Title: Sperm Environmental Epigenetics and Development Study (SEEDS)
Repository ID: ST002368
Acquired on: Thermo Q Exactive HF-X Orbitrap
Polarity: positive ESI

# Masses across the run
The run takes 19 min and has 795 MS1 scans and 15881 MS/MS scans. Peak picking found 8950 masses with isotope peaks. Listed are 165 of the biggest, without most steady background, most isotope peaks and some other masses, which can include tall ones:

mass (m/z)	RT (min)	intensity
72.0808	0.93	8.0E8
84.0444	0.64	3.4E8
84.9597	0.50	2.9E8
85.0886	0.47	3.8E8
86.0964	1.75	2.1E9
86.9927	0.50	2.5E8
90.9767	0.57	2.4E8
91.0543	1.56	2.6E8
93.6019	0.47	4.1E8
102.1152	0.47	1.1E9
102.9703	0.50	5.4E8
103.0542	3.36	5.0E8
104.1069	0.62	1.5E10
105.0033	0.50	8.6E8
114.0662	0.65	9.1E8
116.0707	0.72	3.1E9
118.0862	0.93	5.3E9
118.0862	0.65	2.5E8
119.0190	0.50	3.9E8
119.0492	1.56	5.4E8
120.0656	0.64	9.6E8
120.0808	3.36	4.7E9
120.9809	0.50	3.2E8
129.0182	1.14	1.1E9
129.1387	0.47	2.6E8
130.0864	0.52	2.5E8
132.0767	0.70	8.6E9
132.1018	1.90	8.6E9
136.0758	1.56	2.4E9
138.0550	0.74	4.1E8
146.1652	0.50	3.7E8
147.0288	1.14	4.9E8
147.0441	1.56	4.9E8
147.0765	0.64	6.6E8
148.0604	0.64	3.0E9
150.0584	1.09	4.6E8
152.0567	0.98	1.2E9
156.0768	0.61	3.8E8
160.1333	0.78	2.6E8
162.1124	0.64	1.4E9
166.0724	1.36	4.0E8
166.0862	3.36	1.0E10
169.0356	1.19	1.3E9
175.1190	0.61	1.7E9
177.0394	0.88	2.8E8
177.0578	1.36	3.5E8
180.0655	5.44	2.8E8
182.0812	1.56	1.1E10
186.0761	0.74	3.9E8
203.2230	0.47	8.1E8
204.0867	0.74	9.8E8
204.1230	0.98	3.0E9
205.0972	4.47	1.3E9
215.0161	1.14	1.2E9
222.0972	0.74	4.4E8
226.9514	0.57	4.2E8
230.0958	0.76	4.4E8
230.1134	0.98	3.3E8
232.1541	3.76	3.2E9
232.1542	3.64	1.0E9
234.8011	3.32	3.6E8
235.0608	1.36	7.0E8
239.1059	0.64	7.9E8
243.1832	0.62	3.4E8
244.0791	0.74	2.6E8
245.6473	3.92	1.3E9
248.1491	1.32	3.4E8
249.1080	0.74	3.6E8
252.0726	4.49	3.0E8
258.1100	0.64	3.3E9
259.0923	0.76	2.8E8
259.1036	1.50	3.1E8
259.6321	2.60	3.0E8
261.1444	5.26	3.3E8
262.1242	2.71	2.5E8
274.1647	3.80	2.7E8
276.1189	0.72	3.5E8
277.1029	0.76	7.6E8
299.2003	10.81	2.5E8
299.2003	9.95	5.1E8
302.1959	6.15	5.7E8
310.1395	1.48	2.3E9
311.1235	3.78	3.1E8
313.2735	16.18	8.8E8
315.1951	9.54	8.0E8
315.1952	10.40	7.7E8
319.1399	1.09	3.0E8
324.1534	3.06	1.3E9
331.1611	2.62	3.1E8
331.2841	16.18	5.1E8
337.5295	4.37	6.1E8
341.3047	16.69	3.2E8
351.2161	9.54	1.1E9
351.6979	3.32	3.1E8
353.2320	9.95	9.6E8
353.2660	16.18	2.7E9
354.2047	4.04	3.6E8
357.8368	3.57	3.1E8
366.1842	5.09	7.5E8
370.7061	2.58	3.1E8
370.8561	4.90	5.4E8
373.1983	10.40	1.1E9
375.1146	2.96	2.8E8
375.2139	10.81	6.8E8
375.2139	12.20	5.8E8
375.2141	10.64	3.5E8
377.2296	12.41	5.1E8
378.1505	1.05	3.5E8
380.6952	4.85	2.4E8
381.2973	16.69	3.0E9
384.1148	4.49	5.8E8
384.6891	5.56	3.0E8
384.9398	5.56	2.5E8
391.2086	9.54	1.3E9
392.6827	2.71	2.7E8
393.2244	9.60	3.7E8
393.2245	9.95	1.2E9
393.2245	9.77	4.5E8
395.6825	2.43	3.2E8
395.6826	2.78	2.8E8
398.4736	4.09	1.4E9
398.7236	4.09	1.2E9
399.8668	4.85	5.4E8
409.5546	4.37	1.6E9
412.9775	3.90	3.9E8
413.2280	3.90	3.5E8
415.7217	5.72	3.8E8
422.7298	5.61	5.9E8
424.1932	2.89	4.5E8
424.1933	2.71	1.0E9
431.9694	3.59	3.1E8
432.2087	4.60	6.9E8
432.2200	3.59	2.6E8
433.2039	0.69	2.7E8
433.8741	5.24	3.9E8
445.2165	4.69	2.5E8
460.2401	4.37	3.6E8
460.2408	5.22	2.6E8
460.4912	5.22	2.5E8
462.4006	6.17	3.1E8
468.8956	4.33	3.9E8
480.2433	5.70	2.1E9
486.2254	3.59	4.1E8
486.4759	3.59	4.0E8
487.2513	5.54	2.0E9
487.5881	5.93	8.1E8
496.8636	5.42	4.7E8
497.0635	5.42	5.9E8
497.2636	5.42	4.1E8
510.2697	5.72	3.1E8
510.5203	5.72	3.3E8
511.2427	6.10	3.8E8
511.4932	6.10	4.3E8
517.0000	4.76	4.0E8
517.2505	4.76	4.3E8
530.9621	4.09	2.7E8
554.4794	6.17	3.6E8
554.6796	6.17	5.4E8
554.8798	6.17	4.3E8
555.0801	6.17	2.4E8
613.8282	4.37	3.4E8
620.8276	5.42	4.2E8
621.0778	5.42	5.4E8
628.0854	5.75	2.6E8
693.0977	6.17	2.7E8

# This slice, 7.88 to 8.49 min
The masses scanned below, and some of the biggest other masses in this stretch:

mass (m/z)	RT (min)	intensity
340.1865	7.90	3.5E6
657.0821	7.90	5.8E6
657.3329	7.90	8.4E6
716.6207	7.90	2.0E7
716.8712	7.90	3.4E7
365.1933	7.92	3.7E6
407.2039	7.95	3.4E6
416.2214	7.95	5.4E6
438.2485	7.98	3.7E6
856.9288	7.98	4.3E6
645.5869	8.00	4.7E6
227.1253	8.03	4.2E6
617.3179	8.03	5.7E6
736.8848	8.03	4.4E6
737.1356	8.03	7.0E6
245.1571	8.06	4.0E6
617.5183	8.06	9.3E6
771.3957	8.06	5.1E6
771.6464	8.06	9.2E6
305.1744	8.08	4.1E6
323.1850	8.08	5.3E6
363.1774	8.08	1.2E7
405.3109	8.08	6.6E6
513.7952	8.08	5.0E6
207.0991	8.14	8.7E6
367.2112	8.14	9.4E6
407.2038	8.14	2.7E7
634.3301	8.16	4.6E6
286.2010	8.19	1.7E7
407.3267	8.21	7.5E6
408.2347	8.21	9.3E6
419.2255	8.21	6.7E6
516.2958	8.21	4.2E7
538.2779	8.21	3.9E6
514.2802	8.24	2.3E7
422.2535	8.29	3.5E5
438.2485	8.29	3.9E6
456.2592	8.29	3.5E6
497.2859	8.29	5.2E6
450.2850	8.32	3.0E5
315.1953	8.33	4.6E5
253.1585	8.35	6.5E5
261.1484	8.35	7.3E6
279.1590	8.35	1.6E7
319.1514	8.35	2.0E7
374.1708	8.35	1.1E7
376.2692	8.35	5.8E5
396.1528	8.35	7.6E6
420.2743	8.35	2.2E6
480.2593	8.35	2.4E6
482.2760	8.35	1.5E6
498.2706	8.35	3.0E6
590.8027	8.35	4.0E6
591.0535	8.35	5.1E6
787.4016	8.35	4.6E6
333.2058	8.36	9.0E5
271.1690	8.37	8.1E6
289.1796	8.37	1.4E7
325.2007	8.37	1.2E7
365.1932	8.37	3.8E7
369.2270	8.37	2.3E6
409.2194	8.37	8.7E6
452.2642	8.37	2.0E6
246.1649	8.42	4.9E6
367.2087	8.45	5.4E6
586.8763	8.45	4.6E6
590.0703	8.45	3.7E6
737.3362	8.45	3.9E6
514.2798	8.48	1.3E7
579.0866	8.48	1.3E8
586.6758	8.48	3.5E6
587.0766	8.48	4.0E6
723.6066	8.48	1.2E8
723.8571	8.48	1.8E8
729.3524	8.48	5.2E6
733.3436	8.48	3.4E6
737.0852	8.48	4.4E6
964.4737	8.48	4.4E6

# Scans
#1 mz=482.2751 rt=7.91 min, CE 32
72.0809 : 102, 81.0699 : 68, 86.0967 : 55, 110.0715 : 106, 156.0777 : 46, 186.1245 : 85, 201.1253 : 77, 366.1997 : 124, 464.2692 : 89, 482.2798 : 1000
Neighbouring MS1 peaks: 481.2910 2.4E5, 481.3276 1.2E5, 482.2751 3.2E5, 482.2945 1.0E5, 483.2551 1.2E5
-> Low-mass fragments fit 110.0715 C5H8N3+, 86.0967 C5H12N+, 81.0699 C6H9+, 72.0809 C4H10N+. Commonly read as 110.0715 (histidine immonium), 86.0967 (leucine or isoleucine immonium), though other structures fit. No confident formula. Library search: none.

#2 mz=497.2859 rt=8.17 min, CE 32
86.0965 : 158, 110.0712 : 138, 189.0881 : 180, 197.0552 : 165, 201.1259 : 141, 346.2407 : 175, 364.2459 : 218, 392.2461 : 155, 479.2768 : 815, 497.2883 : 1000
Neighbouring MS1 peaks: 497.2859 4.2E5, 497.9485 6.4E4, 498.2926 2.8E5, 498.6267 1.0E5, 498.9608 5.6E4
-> Losses from the precursor: H2O to 479.2768. Low-mass fragments fit 110.0712 C5H8N3+, 86.0965 C5H12N+. Commonly read as 110.0712 (histidine immonium), 86.0965 (leucine or isoleucine immonium), though other structures fit. No confident formula. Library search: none.

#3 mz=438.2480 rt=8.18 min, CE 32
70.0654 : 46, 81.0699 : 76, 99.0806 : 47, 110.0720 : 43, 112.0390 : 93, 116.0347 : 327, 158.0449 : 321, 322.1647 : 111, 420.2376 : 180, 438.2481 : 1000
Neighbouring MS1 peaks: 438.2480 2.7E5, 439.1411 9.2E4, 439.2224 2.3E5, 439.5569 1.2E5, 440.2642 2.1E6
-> Tentative composition C23H36NO7+. This scan alone may not settle the call. (p = 0.73).
Peak formulas, by exact mass:
- 438.2481 precursor
- 420.2376 C23H34NO6+ loss of H2O
- 322.1647 C17H24NO5+
- 158.0449 C6H8NO4+
- 116.0347 C4H6NO3+
- 112.0390 C5H6NO2+
- 99.0806 C6H11O+
- 81.0699 C6H9+
- 70.0654 C4H8N+

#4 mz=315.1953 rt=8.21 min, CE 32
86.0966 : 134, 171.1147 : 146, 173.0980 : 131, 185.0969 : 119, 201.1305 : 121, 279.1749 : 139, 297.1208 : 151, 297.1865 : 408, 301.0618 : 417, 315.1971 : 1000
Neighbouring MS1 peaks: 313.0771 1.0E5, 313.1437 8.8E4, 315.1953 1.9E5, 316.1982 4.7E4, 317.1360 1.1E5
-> Losses from the precursor: 2 H2O to 279.1749. Low-mass fragments fit 86.0966 C5H12N+. Commonly read as 86.0966 (leucine or isoleucine immonium), though other structures fit. No confident formula. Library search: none.

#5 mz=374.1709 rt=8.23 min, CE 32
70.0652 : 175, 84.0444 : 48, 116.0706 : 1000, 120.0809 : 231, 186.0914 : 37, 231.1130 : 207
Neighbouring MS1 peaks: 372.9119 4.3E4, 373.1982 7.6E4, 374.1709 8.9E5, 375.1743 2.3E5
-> Tentatively O=C1CCC(C(=O)NC(Cc2ccccc2)C(=O)N2CCCC2C(=O)O)N1 or a related isomer (C19H23N3O5, [M+H]+). (p = 0.62).
Peak formulas, by exact mass:
- 231.1130 C13H15N2O2+
- 120.0809 C8H10N+
- 116.0706 C5H10NO2+
- 84.0444 C4H6NO+
- 70.0652 C4H8N+

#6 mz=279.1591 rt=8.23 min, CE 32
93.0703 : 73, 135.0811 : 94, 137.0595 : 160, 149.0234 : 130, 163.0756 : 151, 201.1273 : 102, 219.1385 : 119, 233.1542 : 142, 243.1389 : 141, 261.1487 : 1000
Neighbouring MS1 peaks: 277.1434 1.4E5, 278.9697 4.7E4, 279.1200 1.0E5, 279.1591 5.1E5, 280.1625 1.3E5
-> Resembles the [M+H]+ spectrum of 9a-hydroxy-3,4a,5-trimethyl-5,6,7,8,8a,9-hexahydro-4H-benzo[f][1]benzofuran-2-one (CC1=C2CC3(C)C(C)CCCC3CC2(O)OC1=O, m/z 251.1642); the precursor differs by +CO. 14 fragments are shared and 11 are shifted. Ion C16H23O4+, neutral C16H22O4. The scaffold is a hypothesis.
Peak formulas, by exact mass:
- 261.1487 C16H21O3+ loss of H2O
- 243.1389 C16H19O2+ loss of 2 H2O
- 233.1542 C15H21O2+ loss of CH2O2
- 163.0756 C10H11O2+
- 137.0595 C8H9O2+
- 135.0811 C9H11O+
- 93.0703 C7H9+

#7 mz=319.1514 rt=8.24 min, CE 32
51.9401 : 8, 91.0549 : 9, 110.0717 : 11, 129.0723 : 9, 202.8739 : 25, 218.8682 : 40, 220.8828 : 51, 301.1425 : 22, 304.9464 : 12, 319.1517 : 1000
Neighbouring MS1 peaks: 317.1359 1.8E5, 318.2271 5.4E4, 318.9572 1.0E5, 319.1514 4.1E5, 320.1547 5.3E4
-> Low-mass fragments fit 110.0717 C5H8N3+. Commonly read as 110.0717 (histidine immonium), though other structures fit. No confident formula. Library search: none.

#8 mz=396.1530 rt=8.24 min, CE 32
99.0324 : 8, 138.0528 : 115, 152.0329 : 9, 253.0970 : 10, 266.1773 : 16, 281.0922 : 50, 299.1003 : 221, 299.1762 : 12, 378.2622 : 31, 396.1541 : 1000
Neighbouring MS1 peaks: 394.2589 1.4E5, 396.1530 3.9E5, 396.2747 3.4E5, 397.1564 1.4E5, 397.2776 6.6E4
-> Elutes with scan 5, and together they fit one molecule, C19H23N3O5, as [M+H]+ there and [M+Na]+ here. So this ion is probably C19H23N3NaO5+.
Peak formulas, by exact mass:
- 396.1541 precursor
- 299.1762 C18H23N2O2+ loss of CNNaO3
- 299.1003 C14H16N2NaO4+ loss of C5H7NO
- 281.0922 C16H13N2O3+
- 253.0970 C15H13N2O2+
- 138.0528 C5H9NNaO2+
Structure candidates for C19H23N3O5 [M+Na]+, most likely first:
- O=C1CCC(C(=O)NC(Cc2ccccc2)C(=O)N2CCCC2C(=O)O)N1 (0.48)
- CC(C)CC(C(=O)N1CCCC1C(=O)O)n1c(O)nc2ccccc2c1=O (0.05)
- not listed (0.47)

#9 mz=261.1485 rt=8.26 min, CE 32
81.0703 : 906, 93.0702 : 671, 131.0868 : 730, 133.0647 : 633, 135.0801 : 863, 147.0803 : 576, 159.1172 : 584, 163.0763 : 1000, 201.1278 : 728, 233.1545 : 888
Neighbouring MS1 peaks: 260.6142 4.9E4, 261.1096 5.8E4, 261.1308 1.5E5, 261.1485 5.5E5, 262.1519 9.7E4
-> Comes out with scan 6, and the two masses fit one molecule, C16H22O4, as [M+H]+ there and [M+H-H2O]+ here. The ion is then C16H21O3+.
Peak formulas, by exact mass:
- 233.1545 C15H21O2+ loss of CO
- 201.1278 C14H17O+ loss of C2H4O2
- 163.0763 C10H11O2+ loss of C6H10O
- 159.1172 C12H15+
- 147.0803 C10H11O+
- 135.0801 C9H11O+
- 133.0647 C9H9O+
- 93.0702 C7H9+
- 81.0703 C6H9+

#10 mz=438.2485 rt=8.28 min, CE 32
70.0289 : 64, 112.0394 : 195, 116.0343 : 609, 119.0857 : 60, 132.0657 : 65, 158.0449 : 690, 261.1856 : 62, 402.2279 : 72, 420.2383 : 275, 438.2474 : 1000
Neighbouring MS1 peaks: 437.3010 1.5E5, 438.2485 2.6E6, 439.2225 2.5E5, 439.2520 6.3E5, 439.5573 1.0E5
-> Tentative composition C23H36NO7+. (p = 0.81).
Peak formulas, by exact mass:
- 438.2474 precursor
- 420.2383 C23H34NO6+ loss of H2O
- 402.2279 C23H32NO5+ loss of 2 H2O
- 261.1856 C17H25O2+
- 158.0449 C6H8NO4+
- 132.0657 C5H10NO3+
- 119.0857 C9H11+
- 116.0343 C4H6NO3+
- 112.0394 C5H6NO2+
- 70.0289 C3H4NO+

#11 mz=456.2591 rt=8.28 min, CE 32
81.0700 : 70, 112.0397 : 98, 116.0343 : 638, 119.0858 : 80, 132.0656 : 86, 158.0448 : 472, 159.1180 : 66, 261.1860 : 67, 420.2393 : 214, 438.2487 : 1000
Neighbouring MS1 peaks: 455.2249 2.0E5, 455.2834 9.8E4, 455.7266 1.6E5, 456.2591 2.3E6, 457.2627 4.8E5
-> The ion is C23H38NO8+. (p = 0.93).
Peak formulas, by exact mass:
- 438.2487 C23H36NO7+ loss of H2O
- 420.2393 C23H34NO6+ loss of 2 H2O
- 261.1860 C17H25O2+
- 158.0448 C6H8NO4+
- 132.0656 C5H10NO3+
- 119.0858 C9H11+
- 116.0343 C4H6NO3+
- 112.0397 C5H6NO2+
- 81.0700 C6H9+

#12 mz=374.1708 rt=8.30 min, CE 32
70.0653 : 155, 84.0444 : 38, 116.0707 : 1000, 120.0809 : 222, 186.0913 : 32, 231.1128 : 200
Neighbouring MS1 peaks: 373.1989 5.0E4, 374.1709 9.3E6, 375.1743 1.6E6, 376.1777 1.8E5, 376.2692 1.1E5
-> Tentatively O=C1CCC(C(=O)NC(Cc2ccccc2)C(=O)N2CCCC2C(=O)O)N1 or a related isomer (C19H23N3O5, [M+H]+). (p = 0.62).
Peak formulas, by exact mass:
- 231.1128 C13H15N2O2+
- 120.0809 C8H10N+
- 116.0707 C5H10NO2+
- 70.0653 C4H8N+

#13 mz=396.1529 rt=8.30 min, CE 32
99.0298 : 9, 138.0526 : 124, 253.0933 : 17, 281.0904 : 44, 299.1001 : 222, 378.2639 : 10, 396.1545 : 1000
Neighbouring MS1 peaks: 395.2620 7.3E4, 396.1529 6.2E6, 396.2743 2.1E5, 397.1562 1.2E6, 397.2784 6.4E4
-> Appears at about the same time as scan 5, and the two masses fit one molecule, C19H23N3O5, as [M+H]+ there and [M+Na]+ here. The ion is then C19H23N3NaO5+.
Peak formulas, by exact mass:
- 396.1545 precursor
- 299.1001 C14H16N2NaO4+ loss of C5H7NO
- 281.0904 C14H14N2NaO3+
- 138.0526 C5H9NNaO2+
Structure candidates for C19H23N3O5 [M+Na]+, most likely first:
- O=C1CCC(C(=O)NC(Cc2ccccc2)C(=O)N2CCCC2C(=O)O)N1 (0.48)
- CC(C)CC(C(=O)N1CCCC1C(=O)O)n1c(O)nc2ccccc2c1=O (0.05)
- not listed (0.47)

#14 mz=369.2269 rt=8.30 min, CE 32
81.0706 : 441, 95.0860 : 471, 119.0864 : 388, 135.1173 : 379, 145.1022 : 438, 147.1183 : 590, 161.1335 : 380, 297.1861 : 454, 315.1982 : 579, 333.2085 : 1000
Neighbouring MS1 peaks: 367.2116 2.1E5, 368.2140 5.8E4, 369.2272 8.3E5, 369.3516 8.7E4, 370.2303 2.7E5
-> The ion is C20H33O6+. Another ion of the same compound would help confirm this. (p = 0.95).
Peak formulas, by exact mass:
- 297.1861 C20H25O2+
- 161.1335 C12H17+
- 145.1022 C11H13+
- 135.1173 C10H15+
- 119.0864 C9H11+
- 95.0860 C7H11+
- 81.0706 C6H9+

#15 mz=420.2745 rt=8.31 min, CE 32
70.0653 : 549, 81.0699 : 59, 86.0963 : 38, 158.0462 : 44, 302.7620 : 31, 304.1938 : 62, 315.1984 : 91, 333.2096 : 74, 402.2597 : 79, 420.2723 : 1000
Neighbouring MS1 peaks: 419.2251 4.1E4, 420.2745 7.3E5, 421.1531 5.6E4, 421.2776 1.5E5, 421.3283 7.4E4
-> Tentative composition C24H38NO5+. (p = 0.51).
Peak formulas, by exact mass:
- 420.2723 precursor
- 333.2096 C23H27NO+•
- 315.1984 C23H25N+•
- 86.0963 C5H12N+
- 81.0699 C6H9+
- 70.0653 C4H8N+

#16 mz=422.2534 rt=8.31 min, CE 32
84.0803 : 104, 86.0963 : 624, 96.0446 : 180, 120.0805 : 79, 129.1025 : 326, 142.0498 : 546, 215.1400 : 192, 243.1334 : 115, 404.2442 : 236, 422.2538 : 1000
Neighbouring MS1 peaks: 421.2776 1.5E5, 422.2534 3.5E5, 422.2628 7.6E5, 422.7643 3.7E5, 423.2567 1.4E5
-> Tentative composition C23H36NO6+. (p = 0.63) The spectrum may be mixed.
Peak formulas, by exact mass:
- 422.2538 precursor
- 404.2442 C23H34NO5+ loss of H2O
- 142.0498 C6H8NO3+
- 120.0805 C8H10N+
- 96.0446 C5H6NO+
- 86.0963 C5H12N+
- 84.0803 C5H10N+

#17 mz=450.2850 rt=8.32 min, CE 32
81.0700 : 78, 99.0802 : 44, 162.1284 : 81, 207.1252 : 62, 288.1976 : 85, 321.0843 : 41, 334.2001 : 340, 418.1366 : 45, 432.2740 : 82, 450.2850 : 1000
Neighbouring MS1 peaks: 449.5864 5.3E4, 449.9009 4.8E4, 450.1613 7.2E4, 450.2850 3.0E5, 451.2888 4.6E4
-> Tentative composition C25H40NO6+.

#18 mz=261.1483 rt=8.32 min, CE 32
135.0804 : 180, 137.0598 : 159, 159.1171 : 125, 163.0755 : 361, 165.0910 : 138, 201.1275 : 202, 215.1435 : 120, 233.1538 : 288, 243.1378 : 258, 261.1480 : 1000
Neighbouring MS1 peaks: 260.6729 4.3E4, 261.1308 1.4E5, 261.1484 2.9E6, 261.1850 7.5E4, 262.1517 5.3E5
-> Elutes with scan 6, and together they fit one molecule, C16H22O4, as [M+H]+ there and [M+H-H2O]+ here. The ion is then C16H21O3+.
Peak formulas, by exact mass:
- 261.1480 precursor
- 243.1378 C16H19O2+ loss of H2O
- 233.1538 C15H21O2+ loss of CO
- 215.1435 C15H19O+ loss of CH2O2
- 201.1275 C14H17O+ loss of C2H4O2
- 165.0910 C10H13O2+ loss of C6H8O
- 163.0755 C10H11O2+ loss of C6H10O
- 159.1171 C12H15+
- 137.0598 C8H9O2+
- 135.0804 C9H11O+

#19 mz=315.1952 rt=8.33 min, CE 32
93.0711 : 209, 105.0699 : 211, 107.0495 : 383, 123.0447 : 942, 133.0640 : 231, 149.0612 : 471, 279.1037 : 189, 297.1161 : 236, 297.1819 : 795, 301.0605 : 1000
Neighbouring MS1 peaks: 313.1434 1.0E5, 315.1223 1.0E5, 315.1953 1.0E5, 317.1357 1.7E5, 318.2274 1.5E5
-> Low-mass fragments fit 107.0495 C7H7O+, 105.0699 C8H9+. No confident formula. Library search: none. The spectrum may be mixed.

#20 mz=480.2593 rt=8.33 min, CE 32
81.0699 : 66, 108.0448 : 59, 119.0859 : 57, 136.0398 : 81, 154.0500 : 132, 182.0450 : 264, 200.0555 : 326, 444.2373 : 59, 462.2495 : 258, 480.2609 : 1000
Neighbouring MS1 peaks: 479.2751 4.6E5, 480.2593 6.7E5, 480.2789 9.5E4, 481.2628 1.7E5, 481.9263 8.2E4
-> The ion is C25H38NO8+. (p = 0.92).
Peak formulas, by exact mass:
- 480.2609 precursor
- 462.2495 C25H36NO7+ loss of H2O
- 444.2373 C25H34NO6+ loss of 2 H2O
- 200.0555 C8H10NO5+
- 182.0450 C8H8NO4+
- 154.0500 C7H8NO3+
- 136.0398 C7H6NO2+
- 119.0859 C9H11+
- 108.0448 C6H6NO+
- 81.0699 C6H9+

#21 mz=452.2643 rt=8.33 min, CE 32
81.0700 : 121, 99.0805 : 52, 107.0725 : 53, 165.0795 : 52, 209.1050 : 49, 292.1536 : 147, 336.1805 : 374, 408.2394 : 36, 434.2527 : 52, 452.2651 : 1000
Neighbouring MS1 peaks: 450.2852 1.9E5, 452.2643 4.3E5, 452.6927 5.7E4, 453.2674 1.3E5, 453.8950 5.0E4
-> Tentative composition C24H38NO7+. (p = 0.81).
Peak formulas, by exact mass:
- 452.2651 precursor
- 434.2527 C24H36NO6+ loss of H2O
- 408.2394 C22H34NO6+ loss of C2H4O
- 336.1805 C18H26NO5+
- 292.1536 C16H22NO4+
- 209.1050 C11H15NO3+•
- 165.0795 C9H11NO2+•
- 107.0725 C7H9N+•
- 99.0805 C6H11O+
- 81.0700 C6H9+

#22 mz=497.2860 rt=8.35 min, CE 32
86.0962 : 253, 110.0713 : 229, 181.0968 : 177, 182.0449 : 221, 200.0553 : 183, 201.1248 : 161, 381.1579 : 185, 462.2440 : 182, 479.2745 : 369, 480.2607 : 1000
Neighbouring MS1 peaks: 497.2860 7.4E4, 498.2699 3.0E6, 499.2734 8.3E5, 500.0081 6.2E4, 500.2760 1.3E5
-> The ion is C25H41N2O8+. (p = 0.97).
Peak formulas, by exact mass:
- 480.2607 C25H38NO8+ loss of NH3
- 479.2745 C25H39N2O7+ loss of H2O
- 200.0553 C8H10NO5+
- 182.0449 C8H8NO4+
- 181.0968 C9H13N2O2+
- 86.0962 C5H12N+

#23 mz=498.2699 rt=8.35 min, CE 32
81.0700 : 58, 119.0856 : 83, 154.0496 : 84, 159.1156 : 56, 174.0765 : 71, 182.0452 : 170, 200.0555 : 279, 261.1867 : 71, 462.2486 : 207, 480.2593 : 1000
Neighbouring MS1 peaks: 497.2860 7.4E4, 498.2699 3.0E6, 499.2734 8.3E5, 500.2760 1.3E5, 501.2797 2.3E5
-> The ion is C25H40NO9+. (p = 0.93).
Peak formulas, by exact mass:
- 480.2593 C25H38NO8+ loss of H2O
- 462.2486 C25H36NO7+ loss of 2 H2O
- 200.0555 C8H10NO5+
- 182.0452 C8H8NO4+
- 174.0765 C7H12NO4+
- 154.0496 C7H8NO3+
- 119.0856 C9H11+
- 81.0700 C6H9+

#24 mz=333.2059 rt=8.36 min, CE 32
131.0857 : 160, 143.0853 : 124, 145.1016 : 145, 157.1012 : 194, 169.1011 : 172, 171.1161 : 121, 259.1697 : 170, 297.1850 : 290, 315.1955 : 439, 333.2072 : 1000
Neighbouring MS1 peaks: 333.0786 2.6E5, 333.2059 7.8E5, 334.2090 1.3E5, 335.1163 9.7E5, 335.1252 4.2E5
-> The ion is C20H29O4+. (p = 1.00).
Peak formulas, by exact mass:
- 333.2072 precursor
- 315.1955 C20H27O3+ loss of H2O
- 297.1850 C20H25O2+ loss of 2 H2O
- 259.1697 C17H23O2+ loss of C3H6O2
- 171.1161 C13H15+
- 169.1011 C13H13+
- 157.1012 C12H13+
- 145.1016 C11H13+
- 143.0853 C11H11+
- 131.0857 C10H11+

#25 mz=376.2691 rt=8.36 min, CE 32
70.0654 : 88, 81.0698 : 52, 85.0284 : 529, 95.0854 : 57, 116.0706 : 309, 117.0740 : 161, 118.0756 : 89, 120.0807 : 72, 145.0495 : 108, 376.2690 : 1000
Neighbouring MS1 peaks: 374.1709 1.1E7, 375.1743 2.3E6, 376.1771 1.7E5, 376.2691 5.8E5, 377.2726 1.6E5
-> [M+H]+ of CAR 12:0;O2, C19H37NO6 (rule-based lipid annotation). Only the carbons, unsaturation and extra oxygens of the chain are known.
Peak formulas, by exact mass:
- 376.2690 precursor
- 145.0495 C6H9O4+
- 120.0807 C8H10N+
- 116.0706 C5H10NO2+
- 95.0854 C7H11+
- 85.0284 C4H5O2+
- 81.0698 C6H9+
- 70.0654 C4H8N+

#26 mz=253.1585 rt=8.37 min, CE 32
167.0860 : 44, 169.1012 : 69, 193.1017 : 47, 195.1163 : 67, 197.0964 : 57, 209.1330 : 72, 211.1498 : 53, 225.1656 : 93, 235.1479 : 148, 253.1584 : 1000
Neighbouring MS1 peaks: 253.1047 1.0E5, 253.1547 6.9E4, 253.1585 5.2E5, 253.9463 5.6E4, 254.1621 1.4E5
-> The ion is C18H21O+. (p = 0.99).
Peak formulas, by exact mass:
- 253.1584 precursor
- 235.1479 C18H19+ loss of H2O
- 209.1330 C16H17+ loss of C2H4O
- 197.0964 C14H13O+ loss of C4H8
- 195.1163 C15H15+ loss of C3H6O
- 193.1017 C15H13+ loss of C3H8O
- 169.1012 C13H13+ loss of C5H8O
- 167.0860 C13H11+ loss of C5H10O

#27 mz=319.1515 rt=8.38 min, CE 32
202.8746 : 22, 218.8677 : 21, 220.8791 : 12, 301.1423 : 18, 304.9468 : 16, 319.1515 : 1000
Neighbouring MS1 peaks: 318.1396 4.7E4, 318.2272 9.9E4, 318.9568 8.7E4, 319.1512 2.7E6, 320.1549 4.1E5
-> Tentative composition C16H24NaO5+. This scan alone may not settle the call.

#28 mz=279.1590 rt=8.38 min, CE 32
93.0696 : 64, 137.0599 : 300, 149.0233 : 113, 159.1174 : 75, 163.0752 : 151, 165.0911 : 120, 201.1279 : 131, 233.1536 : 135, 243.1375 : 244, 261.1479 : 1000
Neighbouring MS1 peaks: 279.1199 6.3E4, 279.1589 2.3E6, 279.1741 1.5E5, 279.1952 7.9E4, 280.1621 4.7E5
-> Likely formula C16H22O4 ([M+H]+, ion C16H23O4+). (p = 0.71).
Peak formulas, by exact mass:
- 261.1479 C16H21O3+ loss of H2O
- 243.1375 C16H19O2+ loss of 2 H2O
- 233.1536 C15H21O2+ loss of CH2O2
- 201.1279 C14H17O+ loss of C2H6O3
- 165.0911 C10H13O2+
- 163.0752 C10H11O2+
- 159.1174 C12H15+
- 149.0233 C8H5O3+
- 137.0599 C8H9O2+
- 93.0696 C7H9+

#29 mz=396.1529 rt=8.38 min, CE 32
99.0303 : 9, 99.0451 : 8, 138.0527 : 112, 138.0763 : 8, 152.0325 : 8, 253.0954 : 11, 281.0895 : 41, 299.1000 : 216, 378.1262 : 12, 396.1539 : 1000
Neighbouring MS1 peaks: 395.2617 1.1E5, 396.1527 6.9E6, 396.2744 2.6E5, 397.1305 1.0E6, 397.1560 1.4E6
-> Appears at about the same time as scan 5, and the two masses fit one molecule, C19H23N3O5, as [M+H]+ there and [M+Na]+ here. That would make the ion C19H23N3NaO5+.
Peak formulas, by exact mass:
- 396.1539 precursor
- 299.1000 C14H16N2NaO4+ loss of C5H7NO
- 281.0895 C14H14N2NaO3+
- 253.0954 C13H14N2NaO2+
- 138.0527 C5H9NNaO2+
Structure candidates for C19H23N3O5 [M+Na]+, most likely first:
- O=C1CCC(C(=O)NC(Cc2ccccc2)C(=O)N2CCCC2C(=O)O)N1 (0.48)
- CC(C)CC(C(=O)N1CCCC1C(=O)O)n1c(O)nc2ccccc2c1=O (0.05)
- not listed (0.47)

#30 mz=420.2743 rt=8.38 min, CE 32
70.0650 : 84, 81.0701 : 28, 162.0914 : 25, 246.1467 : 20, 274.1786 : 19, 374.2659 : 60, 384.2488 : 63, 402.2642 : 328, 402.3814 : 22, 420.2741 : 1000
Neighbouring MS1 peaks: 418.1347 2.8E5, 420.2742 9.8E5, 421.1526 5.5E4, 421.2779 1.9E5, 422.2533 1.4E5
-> Likely formula C24H37NO5 ([M+H]+, ion C24H38NO5+). (p = 0.84).
Peak formulas, by exact mass:
- 420.2741 precursor
- 402.2642 C24H36NO4+ loss of H2O
- 162.0914 C10H12NO+
- 81.0701 C6H9+
- 70.0650 C4H8N+

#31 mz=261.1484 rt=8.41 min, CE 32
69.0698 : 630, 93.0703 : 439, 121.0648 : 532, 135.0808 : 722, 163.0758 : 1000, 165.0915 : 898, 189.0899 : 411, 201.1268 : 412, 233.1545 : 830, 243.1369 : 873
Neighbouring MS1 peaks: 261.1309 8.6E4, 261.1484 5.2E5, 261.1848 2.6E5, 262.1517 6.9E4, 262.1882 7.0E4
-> Comes out with scan 6, and together they fit one molecule, C16H22O4, as [M+H]+ there and [M+H-H2O]+ here. From this scan alone: Losses from the precursor: H2O to 243.1369, CO to 233.1545, C2H4O2 to 201.1268. Low-mass fragments fit 165.0915 C10H13O2+, 135.0808 C9H11O+, 121.0648 C8H9O+, 93.0703 C7H9+, 69.0698 C5H9+. No confident formula. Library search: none.

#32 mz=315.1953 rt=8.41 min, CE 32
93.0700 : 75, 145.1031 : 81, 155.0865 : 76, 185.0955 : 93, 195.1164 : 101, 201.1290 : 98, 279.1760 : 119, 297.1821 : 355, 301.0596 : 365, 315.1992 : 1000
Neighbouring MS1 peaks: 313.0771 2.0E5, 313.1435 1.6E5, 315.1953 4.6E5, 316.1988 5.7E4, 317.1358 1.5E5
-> Low-mass fragments fit 93.0700 C7H9+. No confident formula. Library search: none.

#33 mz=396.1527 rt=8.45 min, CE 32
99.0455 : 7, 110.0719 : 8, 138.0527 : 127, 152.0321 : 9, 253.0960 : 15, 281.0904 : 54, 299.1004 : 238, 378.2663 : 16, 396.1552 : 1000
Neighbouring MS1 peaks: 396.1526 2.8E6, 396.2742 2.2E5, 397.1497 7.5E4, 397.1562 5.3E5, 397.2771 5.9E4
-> This mass peaks at the same time as that of scan 5, and the two masses fit one molecule, C19H23N3O5, as [M+H]+ there and [M+Na]+ here. The ion is then C19H23N3NaO5+.
Peak formulas, by exact mass:
- 396.1552 precursor
- 299.1004 C14H16N2NaO4+ loss of C5H7NO
- 281.0904 C14H14N2NaO3+
- 138.0527 C5H9NNaO2+
Structure candidates for C19H23N3O5 [M+Na]+, most likely first:
- O=C1CCC(C(=O)NC(Cc2ccccc2)C(=O)N2CCCC2C(=O)O)N1 (0.48)
- CC(C)CC(C(=O)N1CCCC1C(=O)O)n1c(O)nc2ccccc2c1=O (0.05)
- not listed (0.47)

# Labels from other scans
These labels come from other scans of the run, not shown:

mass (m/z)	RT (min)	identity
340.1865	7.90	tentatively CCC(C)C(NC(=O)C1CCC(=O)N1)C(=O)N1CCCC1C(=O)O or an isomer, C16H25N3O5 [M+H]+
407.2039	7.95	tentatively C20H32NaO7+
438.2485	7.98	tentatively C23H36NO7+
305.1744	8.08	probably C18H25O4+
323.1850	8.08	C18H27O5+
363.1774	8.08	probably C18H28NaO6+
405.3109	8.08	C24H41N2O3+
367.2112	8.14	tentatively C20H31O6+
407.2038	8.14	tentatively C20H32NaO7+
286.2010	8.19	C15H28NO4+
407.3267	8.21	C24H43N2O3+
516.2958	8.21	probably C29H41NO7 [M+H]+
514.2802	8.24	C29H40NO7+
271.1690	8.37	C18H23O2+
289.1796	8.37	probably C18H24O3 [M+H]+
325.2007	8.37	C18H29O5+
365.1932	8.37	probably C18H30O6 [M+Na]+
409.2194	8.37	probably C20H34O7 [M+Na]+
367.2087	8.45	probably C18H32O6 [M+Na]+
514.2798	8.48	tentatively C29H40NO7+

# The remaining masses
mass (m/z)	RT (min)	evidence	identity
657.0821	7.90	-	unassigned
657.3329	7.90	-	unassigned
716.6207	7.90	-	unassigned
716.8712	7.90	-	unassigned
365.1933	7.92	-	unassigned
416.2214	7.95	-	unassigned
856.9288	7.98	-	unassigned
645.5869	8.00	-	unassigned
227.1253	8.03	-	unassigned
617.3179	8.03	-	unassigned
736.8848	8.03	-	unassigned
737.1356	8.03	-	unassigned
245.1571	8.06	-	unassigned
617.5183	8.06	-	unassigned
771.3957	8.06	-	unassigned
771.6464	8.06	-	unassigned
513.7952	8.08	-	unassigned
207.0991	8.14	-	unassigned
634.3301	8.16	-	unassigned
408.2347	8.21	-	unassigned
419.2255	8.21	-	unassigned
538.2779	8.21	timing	probably [M+Na]+ of the molecule that gives 516.2958 (C29H41NO7)
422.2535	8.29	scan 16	tentatively C23H36NO6+ (the spectrum may be mixed)
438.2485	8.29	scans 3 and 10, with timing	C23H36NO7+, probably an in-source fragment of the molecule that gives 456.2592 (C23H38NO8+)
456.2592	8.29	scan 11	C23H38NO8+
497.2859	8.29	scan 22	C25H41N2O8+
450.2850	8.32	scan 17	tentatively C25H40NO6+
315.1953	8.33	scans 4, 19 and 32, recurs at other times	unassigned (perhaps background, or a peak's tail)
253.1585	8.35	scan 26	C18H21O+
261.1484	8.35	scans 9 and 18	C16H21O3+
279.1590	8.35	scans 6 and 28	probably C16H22O4 [M+H]+
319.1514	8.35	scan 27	tentatively C16H24NaO5+
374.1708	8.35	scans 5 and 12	tentatively O=C1CCC(C(=O)NC(Cc2ccccc2)C(=O)N2CCCC2C(=O)O)N1 or an isomer, C19H23N3O5 [M+H]+
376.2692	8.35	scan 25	CAR 12:0;O2, C19H37NO6 [M+H]+
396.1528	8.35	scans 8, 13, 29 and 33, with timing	probably [M+Na]+ of the molecule that gives 374.1708 (C19H23N3O5)
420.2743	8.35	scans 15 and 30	probably C24H37NO5 [M+H]+
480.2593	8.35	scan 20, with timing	C25H38NO8+, probably an in-source fragment of the molecule that gives 498.2706 (C25H40NO9+)
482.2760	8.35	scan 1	unassigned
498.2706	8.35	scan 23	C25H40NO9+
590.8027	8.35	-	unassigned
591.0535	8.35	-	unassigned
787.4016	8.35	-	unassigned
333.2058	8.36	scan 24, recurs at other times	C20H29O4+ (perhaps background, or a peak's tail)
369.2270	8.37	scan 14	probably C20H33O6+
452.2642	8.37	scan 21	tentatively C24H38NO7+
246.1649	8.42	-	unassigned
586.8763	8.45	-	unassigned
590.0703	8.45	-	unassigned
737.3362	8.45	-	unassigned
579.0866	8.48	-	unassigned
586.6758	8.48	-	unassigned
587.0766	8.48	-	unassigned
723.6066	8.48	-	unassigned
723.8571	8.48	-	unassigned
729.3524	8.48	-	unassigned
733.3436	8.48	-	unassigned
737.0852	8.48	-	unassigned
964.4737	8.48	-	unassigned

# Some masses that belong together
- At 8.21 min, 2 masses probably come from one molecule, C29H41NO7: 516.2958 [M+H]+ and 538.2779 [M+Na]+.
- At 8.35 min, 2 masses probably come from one molecule, tentatively O=C1CCC(C(=O)NC(Cc2ccccc2)C(=O)N2CCCC2C(=O)O)N1 or an isomer (C19H23N3O5): 374.1708 [M+H]+ and 396.1528 [M+Na]+.